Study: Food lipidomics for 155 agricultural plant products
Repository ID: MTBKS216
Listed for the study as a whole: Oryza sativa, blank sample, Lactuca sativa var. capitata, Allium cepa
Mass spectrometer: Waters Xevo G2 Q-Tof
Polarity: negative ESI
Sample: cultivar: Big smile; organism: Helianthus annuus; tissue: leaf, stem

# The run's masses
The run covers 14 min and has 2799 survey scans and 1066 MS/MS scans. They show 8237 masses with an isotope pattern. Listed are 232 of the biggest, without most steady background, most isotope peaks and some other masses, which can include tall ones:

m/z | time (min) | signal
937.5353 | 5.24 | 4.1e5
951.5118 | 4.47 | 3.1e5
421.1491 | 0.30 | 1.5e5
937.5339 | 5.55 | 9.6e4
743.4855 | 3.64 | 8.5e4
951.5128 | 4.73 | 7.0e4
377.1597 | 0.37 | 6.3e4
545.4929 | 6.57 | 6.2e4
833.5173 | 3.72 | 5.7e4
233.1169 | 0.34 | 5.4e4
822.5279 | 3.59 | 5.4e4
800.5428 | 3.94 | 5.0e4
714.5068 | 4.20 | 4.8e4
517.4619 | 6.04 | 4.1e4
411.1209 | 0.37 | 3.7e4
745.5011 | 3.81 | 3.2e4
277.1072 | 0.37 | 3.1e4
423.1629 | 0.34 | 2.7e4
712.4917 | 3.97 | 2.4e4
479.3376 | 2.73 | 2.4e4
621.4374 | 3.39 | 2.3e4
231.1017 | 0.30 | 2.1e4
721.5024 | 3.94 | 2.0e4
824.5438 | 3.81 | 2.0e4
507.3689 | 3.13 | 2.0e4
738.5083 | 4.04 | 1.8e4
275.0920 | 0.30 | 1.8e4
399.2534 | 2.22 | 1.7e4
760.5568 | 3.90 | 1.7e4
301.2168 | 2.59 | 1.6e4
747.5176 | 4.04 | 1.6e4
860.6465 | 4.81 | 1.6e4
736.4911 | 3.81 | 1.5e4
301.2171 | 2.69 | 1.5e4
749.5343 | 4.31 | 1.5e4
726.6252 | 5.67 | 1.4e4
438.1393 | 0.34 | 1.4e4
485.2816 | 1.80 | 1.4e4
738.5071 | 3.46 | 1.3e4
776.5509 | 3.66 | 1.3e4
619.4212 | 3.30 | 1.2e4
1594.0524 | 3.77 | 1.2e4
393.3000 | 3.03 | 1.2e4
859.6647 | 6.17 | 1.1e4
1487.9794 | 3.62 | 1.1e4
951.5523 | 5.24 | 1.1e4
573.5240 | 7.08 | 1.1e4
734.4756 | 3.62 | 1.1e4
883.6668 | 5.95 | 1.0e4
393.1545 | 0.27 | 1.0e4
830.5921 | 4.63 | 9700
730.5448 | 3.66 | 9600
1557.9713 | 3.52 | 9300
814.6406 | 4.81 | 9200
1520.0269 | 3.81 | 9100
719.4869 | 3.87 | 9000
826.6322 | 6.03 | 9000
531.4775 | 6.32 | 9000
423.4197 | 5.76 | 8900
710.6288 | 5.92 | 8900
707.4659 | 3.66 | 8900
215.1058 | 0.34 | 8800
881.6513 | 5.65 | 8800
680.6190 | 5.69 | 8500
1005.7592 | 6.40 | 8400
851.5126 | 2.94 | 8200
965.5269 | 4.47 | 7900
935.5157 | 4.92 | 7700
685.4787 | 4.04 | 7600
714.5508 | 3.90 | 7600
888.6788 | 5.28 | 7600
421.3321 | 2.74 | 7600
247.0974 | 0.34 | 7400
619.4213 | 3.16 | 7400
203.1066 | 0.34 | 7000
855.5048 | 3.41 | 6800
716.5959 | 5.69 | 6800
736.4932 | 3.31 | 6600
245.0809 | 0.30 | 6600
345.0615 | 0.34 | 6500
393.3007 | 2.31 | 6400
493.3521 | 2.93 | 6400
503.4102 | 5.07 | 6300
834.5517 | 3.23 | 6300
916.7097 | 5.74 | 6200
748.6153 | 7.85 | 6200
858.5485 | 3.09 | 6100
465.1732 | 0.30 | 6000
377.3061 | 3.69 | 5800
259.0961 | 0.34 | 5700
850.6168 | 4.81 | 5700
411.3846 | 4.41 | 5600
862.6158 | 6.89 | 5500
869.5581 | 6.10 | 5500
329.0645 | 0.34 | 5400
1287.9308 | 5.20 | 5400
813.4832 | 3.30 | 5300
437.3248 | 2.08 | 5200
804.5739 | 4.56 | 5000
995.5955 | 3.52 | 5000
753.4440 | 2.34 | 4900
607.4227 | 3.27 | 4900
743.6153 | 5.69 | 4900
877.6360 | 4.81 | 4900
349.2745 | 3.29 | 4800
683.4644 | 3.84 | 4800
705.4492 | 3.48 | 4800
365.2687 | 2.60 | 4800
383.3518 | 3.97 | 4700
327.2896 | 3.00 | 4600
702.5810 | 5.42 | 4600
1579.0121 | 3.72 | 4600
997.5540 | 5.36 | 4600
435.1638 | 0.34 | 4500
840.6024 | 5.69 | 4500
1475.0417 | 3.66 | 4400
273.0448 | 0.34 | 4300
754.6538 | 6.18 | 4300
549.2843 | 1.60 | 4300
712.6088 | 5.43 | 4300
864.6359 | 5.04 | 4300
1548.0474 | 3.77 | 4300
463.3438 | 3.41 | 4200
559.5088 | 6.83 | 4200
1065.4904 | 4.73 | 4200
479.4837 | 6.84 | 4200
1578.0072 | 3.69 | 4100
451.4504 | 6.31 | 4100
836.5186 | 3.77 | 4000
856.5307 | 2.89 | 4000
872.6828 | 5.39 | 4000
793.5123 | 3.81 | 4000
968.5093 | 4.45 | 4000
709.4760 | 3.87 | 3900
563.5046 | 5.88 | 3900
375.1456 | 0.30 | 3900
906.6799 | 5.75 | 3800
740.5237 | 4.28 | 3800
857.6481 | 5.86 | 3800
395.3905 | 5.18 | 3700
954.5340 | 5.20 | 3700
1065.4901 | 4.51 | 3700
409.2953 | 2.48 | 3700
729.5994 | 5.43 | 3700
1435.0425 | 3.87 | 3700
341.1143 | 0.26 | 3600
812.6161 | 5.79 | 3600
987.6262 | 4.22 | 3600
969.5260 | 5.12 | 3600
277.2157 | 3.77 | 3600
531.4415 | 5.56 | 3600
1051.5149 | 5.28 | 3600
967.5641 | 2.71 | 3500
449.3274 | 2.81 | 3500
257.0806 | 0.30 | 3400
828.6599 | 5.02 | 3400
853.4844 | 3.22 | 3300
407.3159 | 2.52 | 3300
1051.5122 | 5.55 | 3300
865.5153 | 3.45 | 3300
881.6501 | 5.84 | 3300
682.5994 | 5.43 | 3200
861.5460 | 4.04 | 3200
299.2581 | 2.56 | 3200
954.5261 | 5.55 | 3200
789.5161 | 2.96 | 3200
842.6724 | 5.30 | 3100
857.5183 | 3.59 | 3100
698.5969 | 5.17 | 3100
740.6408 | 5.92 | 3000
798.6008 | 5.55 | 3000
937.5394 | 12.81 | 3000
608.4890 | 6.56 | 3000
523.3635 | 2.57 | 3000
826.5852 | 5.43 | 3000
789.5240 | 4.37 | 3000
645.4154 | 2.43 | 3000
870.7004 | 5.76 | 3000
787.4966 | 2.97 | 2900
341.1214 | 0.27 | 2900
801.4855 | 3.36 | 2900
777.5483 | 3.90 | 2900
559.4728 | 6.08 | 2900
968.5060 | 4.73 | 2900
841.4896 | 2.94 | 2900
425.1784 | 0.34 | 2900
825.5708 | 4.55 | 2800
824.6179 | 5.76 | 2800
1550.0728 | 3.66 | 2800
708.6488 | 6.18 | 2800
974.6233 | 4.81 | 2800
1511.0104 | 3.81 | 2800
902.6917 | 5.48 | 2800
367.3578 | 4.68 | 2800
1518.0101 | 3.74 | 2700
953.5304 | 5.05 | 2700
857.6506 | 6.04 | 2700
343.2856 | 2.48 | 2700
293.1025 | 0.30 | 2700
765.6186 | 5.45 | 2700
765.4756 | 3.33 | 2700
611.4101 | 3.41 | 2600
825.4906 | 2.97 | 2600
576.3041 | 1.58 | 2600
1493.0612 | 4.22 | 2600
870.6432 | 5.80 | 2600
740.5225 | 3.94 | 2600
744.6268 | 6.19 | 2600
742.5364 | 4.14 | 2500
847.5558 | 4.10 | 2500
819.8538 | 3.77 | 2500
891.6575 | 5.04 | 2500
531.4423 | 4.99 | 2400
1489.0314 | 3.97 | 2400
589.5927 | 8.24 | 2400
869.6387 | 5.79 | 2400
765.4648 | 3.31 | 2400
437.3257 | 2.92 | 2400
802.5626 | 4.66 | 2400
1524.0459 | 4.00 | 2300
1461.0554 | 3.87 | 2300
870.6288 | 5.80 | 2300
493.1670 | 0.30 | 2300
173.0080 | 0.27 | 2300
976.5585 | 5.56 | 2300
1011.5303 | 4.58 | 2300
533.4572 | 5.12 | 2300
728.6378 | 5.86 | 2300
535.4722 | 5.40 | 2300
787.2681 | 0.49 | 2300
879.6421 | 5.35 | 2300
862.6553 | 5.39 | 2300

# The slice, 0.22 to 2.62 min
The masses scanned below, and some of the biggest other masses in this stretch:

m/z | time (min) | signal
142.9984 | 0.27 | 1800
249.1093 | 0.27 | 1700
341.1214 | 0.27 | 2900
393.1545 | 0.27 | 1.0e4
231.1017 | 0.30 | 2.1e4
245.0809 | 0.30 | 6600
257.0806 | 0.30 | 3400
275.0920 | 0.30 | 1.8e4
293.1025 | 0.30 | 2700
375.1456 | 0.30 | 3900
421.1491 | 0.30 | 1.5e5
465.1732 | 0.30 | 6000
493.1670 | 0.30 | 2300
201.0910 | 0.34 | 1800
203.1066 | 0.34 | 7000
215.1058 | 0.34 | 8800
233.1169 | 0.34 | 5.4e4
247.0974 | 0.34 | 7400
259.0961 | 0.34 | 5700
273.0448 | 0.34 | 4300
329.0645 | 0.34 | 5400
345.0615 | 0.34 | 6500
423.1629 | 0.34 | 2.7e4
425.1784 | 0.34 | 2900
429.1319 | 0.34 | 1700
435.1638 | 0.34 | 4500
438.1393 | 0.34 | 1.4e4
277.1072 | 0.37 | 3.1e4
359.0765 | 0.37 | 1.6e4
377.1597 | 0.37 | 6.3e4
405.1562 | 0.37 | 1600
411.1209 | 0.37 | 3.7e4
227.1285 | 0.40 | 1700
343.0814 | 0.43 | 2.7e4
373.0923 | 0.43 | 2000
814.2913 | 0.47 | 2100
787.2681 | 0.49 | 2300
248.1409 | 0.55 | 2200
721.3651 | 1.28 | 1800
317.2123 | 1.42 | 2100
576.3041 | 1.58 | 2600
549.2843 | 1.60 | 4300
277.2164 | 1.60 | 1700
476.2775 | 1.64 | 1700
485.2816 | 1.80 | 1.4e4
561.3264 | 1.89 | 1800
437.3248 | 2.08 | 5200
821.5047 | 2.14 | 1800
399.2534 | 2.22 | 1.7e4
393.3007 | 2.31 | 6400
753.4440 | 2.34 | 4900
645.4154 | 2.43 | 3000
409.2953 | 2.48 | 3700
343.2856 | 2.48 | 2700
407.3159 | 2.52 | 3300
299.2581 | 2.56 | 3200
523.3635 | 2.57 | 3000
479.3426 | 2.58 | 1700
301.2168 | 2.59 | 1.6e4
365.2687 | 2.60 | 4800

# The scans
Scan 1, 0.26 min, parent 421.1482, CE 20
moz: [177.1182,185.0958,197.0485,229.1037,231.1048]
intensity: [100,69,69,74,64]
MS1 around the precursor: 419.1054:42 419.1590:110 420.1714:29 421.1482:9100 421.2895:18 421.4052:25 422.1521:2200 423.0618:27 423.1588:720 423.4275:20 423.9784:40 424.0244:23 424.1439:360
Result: Ion formula probably C21H25O9-. This scan alone may not settle the call.

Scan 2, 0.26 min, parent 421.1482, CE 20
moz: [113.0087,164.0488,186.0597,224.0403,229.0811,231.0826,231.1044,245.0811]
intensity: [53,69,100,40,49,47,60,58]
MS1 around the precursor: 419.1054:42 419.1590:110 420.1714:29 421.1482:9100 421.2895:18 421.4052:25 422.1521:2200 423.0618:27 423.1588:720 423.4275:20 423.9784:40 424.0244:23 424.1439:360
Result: Ion formula probably C21H25O9-. This scan alone may not settle the call.

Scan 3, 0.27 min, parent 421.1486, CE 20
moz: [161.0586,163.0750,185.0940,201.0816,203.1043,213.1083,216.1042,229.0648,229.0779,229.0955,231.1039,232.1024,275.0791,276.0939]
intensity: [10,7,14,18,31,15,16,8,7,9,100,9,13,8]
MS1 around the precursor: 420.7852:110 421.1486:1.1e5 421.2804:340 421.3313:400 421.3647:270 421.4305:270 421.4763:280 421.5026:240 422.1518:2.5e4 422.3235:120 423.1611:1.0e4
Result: Ion formula probably C21H25O9-. This scan alone may not settle the call.

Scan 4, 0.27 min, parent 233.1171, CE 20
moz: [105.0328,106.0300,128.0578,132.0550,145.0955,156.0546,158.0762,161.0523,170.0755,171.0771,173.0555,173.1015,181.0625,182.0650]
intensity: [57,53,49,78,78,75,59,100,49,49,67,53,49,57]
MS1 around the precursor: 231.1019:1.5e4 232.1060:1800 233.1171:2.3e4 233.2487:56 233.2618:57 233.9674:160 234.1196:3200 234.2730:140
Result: Ion formula probably C14H17O3-. This scan alone may not settle the call. Much of the strong signal is not assigned to this ion.

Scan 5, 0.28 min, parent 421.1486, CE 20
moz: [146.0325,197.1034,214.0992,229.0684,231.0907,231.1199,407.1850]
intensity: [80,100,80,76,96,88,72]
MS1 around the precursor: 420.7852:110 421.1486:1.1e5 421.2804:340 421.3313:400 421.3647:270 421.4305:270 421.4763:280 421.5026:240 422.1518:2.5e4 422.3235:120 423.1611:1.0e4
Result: Ion formula probably C21H25O9-. This scan alone may not settle the call. Much of the strong signal is not assigned to this ion.

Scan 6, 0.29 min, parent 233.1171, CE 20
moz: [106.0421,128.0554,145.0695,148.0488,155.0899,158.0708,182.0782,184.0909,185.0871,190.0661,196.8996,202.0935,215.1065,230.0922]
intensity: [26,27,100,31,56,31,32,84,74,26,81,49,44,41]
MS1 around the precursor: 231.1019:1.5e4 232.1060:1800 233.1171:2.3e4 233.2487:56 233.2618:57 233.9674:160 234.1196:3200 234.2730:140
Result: Ion formula probably C14H17O3-. This scan alone may not settle the call. Much of the strong signal is not assigned to this ion.

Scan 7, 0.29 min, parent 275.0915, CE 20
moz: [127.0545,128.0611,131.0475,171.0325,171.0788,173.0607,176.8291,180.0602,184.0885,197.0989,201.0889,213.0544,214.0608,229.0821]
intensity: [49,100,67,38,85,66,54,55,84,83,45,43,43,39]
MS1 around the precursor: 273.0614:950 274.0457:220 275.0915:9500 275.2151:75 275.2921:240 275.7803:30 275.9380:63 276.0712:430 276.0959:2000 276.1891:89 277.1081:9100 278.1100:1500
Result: Ion formula probably C15H15O5-. Much of the strong signal is not assigned to this ion.

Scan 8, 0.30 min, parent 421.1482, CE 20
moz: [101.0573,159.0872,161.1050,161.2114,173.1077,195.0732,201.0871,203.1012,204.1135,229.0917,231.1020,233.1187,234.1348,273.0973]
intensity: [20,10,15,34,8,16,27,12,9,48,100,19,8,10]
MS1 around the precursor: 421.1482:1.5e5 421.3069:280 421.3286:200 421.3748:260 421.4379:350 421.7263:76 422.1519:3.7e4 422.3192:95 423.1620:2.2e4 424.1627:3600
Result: Ion formula probably C21H25O9-. This scan alone may not settle the call. (p = 0.74).
Assigned peaks: 229.0917 C7H17O8- (loss of C14H8O) | 231.1020 C14H15O3- (loss of C7H10O6) | 233.1187 C14H17O3- (loss of C7H8O6) | 273.0973 C12H17O7- (loss of C9H8O2)

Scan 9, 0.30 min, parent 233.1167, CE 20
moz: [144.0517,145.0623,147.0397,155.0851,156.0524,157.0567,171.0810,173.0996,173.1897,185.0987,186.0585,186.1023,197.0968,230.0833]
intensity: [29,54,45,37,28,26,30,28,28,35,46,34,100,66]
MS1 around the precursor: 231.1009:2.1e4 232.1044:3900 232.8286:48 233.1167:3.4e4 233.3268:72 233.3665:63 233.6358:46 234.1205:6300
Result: Comes out with scan 8, which has this ion among its fragments, so it may be a piece broken off in the ion source. Going by this scan only: Ion formula probably C14H17O3-. This scan alone may not settle the call. Much of the strong signal is not assigned to this ion.

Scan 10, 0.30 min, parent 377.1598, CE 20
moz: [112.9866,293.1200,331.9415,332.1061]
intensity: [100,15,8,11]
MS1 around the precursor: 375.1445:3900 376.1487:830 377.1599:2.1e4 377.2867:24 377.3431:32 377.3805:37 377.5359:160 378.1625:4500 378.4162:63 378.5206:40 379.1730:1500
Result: Ion formula probably C20H25O7-. (p = 0.55).
Assigned peaks: 112.9866 C4HO4- | 293.1200 C19H17O3-

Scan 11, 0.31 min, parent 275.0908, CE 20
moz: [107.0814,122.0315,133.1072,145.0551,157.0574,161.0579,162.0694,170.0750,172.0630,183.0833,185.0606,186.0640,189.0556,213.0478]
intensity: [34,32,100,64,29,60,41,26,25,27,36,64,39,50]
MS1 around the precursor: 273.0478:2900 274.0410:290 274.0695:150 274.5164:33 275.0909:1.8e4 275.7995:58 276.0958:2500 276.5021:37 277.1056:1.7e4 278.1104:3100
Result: Small ions: 107.0814 C3H11N2O2-. No formula scored well. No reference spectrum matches.

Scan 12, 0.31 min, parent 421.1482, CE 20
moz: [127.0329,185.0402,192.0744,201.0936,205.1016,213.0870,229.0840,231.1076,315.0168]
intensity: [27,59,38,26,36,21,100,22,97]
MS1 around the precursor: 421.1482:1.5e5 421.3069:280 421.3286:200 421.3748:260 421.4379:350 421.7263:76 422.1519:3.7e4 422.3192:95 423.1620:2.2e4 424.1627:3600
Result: Ion formula probably C21H25O9-. This scan alone may not settle the call. Much of the strong signal is not assigned to this ion.

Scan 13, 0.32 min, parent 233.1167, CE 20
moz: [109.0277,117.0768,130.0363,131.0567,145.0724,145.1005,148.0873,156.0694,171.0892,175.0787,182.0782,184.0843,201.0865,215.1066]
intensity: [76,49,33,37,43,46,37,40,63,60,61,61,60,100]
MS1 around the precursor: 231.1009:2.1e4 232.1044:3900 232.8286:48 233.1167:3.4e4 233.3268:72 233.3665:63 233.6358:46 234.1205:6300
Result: Elutes with scan 8, whose fragments include this mass, so it may be a piece broken off in the ion source. From this scan alone: Ion formula probably C14H17O3-. This scan alone may not settle the call. Much of the strong signal is not assigned to this ion.

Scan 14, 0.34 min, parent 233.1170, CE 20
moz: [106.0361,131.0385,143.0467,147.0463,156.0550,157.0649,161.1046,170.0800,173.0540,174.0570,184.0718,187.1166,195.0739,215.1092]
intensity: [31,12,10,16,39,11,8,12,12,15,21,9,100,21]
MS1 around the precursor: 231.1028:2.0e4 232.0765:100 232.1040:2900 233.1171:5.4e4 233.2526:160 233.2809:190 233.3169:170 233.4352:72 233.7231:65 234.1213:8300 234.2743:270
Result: Comes out with scan 8, which has this ion among its fragments, so it may be a piece formed before the scan. Going by this scan only: Ion formula probably C14H17O3-. This scan alone may not settle the call. Much of the strong signal is not assigned to this ion.

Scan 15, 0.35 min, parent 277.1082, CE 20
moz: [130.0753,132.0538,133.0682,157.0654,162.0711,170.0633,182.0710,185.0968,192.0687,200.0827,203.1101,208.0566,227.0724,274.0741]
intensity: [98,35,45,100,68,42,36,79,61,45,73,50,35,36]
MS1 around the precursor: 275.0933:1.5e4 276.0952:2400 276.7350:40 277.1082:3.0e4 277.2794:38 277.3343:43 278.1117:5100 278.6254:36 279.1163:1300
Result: Ion formula probably C15H17O5-. Much of the strong signal is not assigned to this ion.

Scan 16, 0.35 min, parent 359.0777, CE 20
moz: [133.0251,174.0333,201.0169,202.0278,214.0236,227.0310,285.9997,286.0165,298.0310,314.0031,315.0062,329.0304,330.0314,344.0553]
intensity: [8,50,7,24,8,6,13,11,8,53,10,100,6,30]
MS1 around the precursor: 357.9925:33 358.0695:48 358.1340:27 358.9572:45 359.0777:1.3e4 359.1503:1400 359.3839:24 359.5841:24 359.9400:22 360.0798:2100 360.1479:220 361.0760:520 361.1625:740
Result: Ion C18H15O8-, likely [M-H]- of C18H16O8; structure open. (p = 0.93). Likely class: Flavonoids.
Assigned peaks: 202.0278 C11H6O4-• | 329.0304 C16H9O8- (loss of C2H6) | 344.0553 C17H12O8-•
Chance of each structure for C18H16O8 [M-H]-: Sideritoflavone, COc1c(OC)c(O)c2c(=O)cc(-c3ccc(O)c(O)c3)oc2c1OC 11% | Thymonin, COc1cc(-c2cc(=O)c3c(O)c(O)c(OC)c(OC)c3o2)ccc1O 8% | Arcapillin, COc1cc(-c2cc(=O)c3c(O)c(OC)c(OC)cc3o2)c(O)cc1O 7% | Sudachitin, COc1cc(-c2cc(=O)c3c(O)c(OC)c(O)c(OC)c3o2)ccc1O 4% | not listed 70%

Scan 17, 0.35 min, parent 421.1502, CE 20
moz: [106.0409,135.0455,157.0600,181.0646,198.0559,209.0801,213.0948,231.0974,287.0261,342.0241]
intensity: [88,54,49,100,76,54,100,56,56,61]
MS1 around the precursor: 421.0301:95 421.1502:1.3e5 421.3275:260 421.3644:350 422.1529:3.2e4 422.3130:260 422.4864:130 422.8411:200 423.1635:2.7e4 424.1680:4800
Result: Ion formula probably C21H25O9-. This scan alone may not settle the call. Much of the strong signal is not assigned to this ion.

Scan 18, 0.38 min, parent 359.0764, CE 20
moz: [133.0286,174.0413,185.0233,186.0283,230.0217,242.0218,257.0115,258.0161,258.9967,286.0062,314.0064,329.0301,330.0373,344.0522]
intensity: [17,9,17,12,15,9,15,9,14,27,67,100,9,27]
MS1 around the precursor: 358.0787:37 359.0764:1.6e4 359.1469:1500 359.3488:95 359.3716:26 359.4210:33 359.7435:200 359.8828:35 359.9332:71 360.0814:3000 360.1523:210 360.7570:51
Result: Ion C18H15O8-, likely [M-H]- of C18H16O8; structure open. (p = 0.91).
Assigned peaks: 133.0286 C8H5O2- | 329.0301 C16H9O8- (loss of C2H6) | 344.0522 C17H12O8-•
Chance of each structure for C18H16O8 [M-H]-: Sideritoflavone, COc1c(OC)c(O)c2c(=O)cc(-c3ccc(O)c(O)c3)oc2c1OC 9% | Thymonin, COc1cc(-c2cc(=O)c3c(O)c(O)c(OC)c(OC)c3o2)ccc1O 4% | Sudachitin, COc1cc(-c2cc(=O)c3c(O)c(OC)c(O)c(OC)c3o2)ccc1O 4% | not listed 83%

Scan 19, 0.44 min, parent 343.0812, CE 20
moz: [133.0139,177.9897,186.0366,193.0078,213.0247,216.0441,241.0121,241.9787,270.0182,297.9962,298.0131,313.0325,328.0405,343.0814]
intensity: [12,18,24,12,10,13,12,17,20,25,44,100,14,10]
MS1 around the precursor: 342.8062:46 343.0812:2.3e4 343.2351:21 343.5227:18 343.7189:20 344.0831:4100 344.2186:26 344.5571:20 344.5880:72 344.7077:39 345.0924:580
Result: Ion C18H15O7-, likely [M-H]- of C18H16O7; structure open. (p = 0.91). Likely class: Flavonoids.
Assigned peaks: 133.0139 C4H5O5- | 313.0325 C16H9O7- (loss of C2H6) | 343.0814 precursor
Chance of each structure for C18H16O7 [M-H]-: Cirsilineol, COc1cc(-c2cc(=O)c3c(O)c(OC)c(OC)cc3o2)ccc1O 9% | Xanthomicrol, COc1c(OC)c(O)c2c(=O)cc(-c3ccc(O)cc3)oc2c1OC 6% | Nevadensin, COc1ccc(-c2cc(=O)c3c(O)c(OC)c(O)c(OC)c3o2)cc1 4% | not listed 81%

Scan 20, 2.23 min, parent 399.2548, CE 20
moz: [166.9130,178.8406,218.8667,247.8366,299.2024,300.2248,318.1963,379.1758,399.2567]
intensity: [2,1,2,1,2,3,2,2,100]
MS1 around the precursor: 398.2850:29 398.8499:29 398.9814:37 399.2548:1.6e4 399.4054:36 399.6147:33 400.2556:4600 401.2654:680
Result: Ion formula probably C25H35O4-. This scan alone may not settle the call.

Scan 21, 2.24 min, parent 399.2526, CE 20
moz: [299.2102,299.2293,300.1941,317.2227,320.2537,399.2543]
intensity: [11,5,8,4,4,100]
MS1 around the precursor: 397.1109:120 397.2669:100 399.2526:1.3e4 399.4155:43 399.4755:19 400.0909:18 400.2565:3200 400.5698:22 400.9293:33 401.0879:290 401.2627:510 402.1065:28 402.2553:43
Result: Ion formula probably C25H35O4-. This scan alone may not settle the call.

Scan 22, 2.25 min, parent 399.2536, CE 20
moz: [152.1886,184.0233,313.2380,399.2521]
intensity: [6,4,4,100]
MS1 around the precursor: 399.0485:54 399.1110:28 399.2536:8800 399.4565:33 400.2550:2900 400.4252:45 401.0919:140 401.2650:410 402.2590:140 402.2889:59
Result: Ion formula probably C25H35O4-.

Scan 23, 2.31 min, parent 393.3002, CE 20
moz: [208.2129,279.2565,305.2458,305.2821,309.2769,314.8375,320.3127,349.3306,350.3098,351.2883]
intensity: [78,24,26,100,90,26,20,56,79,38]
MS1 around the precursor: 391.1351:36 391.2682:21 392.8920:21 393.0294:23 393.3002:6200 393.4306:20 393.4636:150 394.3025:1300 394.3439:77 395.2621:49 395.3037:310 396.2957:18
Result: Ion formula probably C24H41O4-.

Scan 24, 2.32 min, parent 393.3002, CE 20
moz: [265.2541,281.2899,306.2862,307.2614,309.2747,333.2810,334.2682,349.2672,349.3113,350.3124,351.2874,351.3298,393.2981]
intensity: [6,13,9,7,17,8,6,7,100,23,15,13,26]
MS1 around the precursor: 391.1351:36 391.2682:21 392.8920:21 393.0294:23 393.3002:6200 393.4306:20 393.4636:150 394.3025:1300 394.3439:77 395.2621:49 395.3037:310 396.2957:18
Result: Ion formula probably C24H41O4-. This scan alone may not settle the call. (p = 0.74).
Assigned peaks: 265.2541 C18H33O- (loss of C6H8O3) | 307.2614 C20H35O2- (loss of C4H6O2) | 333.2810 C22H37O2- (loss of C2H4O2) | 349.3113 C23H41O2- (loss of CO2) | 351.2874 C22H39O3- (loss of C2H2O) | 393.2981 precursor

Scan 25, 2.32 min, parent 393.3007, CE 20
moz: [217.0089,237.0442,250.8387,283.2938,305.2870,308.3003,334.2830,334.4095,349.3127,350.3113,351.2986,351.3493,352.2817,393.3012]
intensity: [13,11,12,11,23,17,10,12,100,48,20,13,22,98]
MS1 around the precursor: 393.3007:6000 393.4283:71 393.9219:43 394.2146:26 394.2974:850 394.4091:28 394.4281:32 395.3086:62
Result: Ion formula probably C24H41O4-.

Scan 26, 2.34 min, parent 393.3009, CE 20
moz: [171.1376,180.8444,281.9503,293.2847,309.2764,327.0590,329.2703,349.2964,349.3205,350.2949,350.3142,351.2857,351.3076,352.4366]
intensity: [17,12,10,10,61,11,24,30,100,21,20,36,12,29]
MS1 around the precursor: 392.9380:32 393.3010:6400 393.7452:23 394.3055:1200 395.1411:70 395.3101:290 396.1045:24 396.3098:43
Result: Ion formula C24H41O4-; adduct and structure open. This scan alone may not settle the call. Much of the strong signal is not assigned to this ion.

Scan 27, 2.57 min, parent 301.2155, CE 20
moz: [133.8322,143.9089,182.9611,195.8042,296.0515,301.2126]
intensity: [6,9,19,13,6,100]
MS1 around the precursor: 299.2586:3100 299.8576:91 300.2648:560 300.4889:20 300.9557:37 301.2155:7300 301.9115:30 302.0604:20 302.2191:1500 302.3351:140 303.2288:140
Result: Ion formula probably C18H30NaO2-. This ion alone may not settle the call.

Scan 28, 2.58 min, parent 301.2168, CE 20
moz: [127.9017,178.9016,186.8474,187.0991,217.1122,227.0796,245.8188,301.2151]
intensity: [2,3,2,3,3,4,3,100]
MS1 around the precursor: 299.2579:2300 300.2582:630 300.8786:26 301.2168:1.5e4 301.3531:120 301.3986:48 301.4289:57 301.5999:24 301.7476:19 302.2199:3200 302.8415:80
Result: Ion formula probably C20H29O2-.

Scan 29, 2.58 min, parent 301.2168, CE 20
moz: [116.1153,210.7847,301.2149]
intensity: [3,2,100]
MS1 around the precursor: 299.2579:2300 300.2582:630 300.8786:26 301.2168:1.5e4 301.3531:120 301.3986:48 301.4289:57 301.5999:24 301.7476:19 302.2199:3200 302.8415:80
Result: Ion formula probably C18H30NaO2-. This ion alone may not settle the call.

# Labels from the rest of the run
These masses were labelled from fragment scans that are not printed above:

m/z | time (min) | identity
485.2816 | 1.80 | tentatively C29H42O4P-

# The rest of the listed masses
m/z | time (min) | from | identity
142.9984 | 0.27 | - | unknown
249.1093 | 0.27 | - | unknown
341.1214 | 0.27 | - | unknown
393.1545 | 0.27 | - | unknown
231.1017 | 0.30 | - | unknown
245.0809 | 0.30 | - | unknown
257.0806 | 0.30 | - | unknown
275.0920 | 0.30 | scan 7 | tentatively C15H15O5- (the spectrum may be mixed)
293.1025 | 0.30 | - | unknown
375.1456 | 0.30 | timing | probably [M-H]- of the molecule that gives 421.1491 (tentatively C20H24O7)
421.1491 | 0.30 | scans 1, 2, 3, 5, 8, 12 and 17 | tentatively C21H25O9-, which with 375.1456 and 438.1393 fits [M+HCOO]- of C20H24O7
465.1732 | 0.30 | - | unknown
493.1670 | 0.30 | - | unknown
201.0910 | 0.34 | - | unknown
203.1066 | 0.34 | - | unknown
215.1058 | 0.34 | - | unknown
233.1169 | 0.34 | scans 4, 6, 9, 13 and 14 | tentatively C14H17O3- (the spectrum may be mixed)
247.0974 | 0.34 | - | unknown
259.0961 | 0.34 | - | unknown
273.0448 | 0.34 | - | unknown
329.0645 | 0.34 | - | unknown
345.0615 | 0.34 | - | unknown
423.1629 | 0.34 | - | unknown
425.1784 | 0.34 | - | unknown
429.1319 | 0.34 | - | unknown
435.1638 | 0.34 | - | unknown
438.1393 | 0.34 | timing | probably [M+NO3]- of the molecule that gives 421.1491 (tentatively C20H24O7)
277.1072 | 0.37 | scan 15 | tentatively C15H17O5- (the spectrum may be mixed)
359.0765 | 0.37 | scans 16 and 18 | probably C18H16O8 [M-H]-
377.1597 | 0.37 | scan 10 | tentatively C20H25O7-
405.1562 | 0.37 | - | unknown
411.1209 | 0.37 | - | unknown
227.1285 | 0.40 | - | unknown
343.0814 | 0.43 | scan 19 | probably C18H16O7 [M-H]-
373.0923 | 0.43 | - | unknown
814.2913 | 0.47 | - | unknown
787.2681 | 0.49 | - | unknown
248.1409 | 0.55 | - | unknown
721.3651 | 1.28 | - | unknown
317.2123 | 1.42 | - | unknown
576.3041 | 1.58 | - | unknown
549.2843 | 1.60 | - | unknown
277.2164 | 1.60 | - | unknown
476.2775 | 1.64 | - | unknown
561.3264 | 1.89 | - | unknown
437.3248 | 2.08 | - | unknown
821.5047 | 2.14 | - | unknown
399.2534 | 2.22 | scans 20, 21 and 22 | tentatively C25H35O4-
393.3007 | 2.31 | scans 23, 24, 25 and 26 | tentatively C24H41O4-
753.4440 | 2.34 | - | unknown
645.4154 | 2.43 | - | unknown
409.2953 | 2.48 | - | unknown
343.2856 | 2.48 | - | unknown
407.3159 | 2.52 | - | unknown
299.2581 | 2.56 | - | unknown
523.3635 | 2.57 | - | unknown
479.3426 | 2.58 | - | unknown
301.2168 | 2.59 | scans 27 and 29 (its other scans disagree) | tentatively C18H30NaO2-
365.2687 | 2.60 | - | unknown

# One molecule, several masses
- At 0.30 min, 3 masses probably come from one molecule, C20H24O7: 421.1491 [M+HCOO]-, 375.1456 [M-H]- and 438.1393 [M+NO3]-.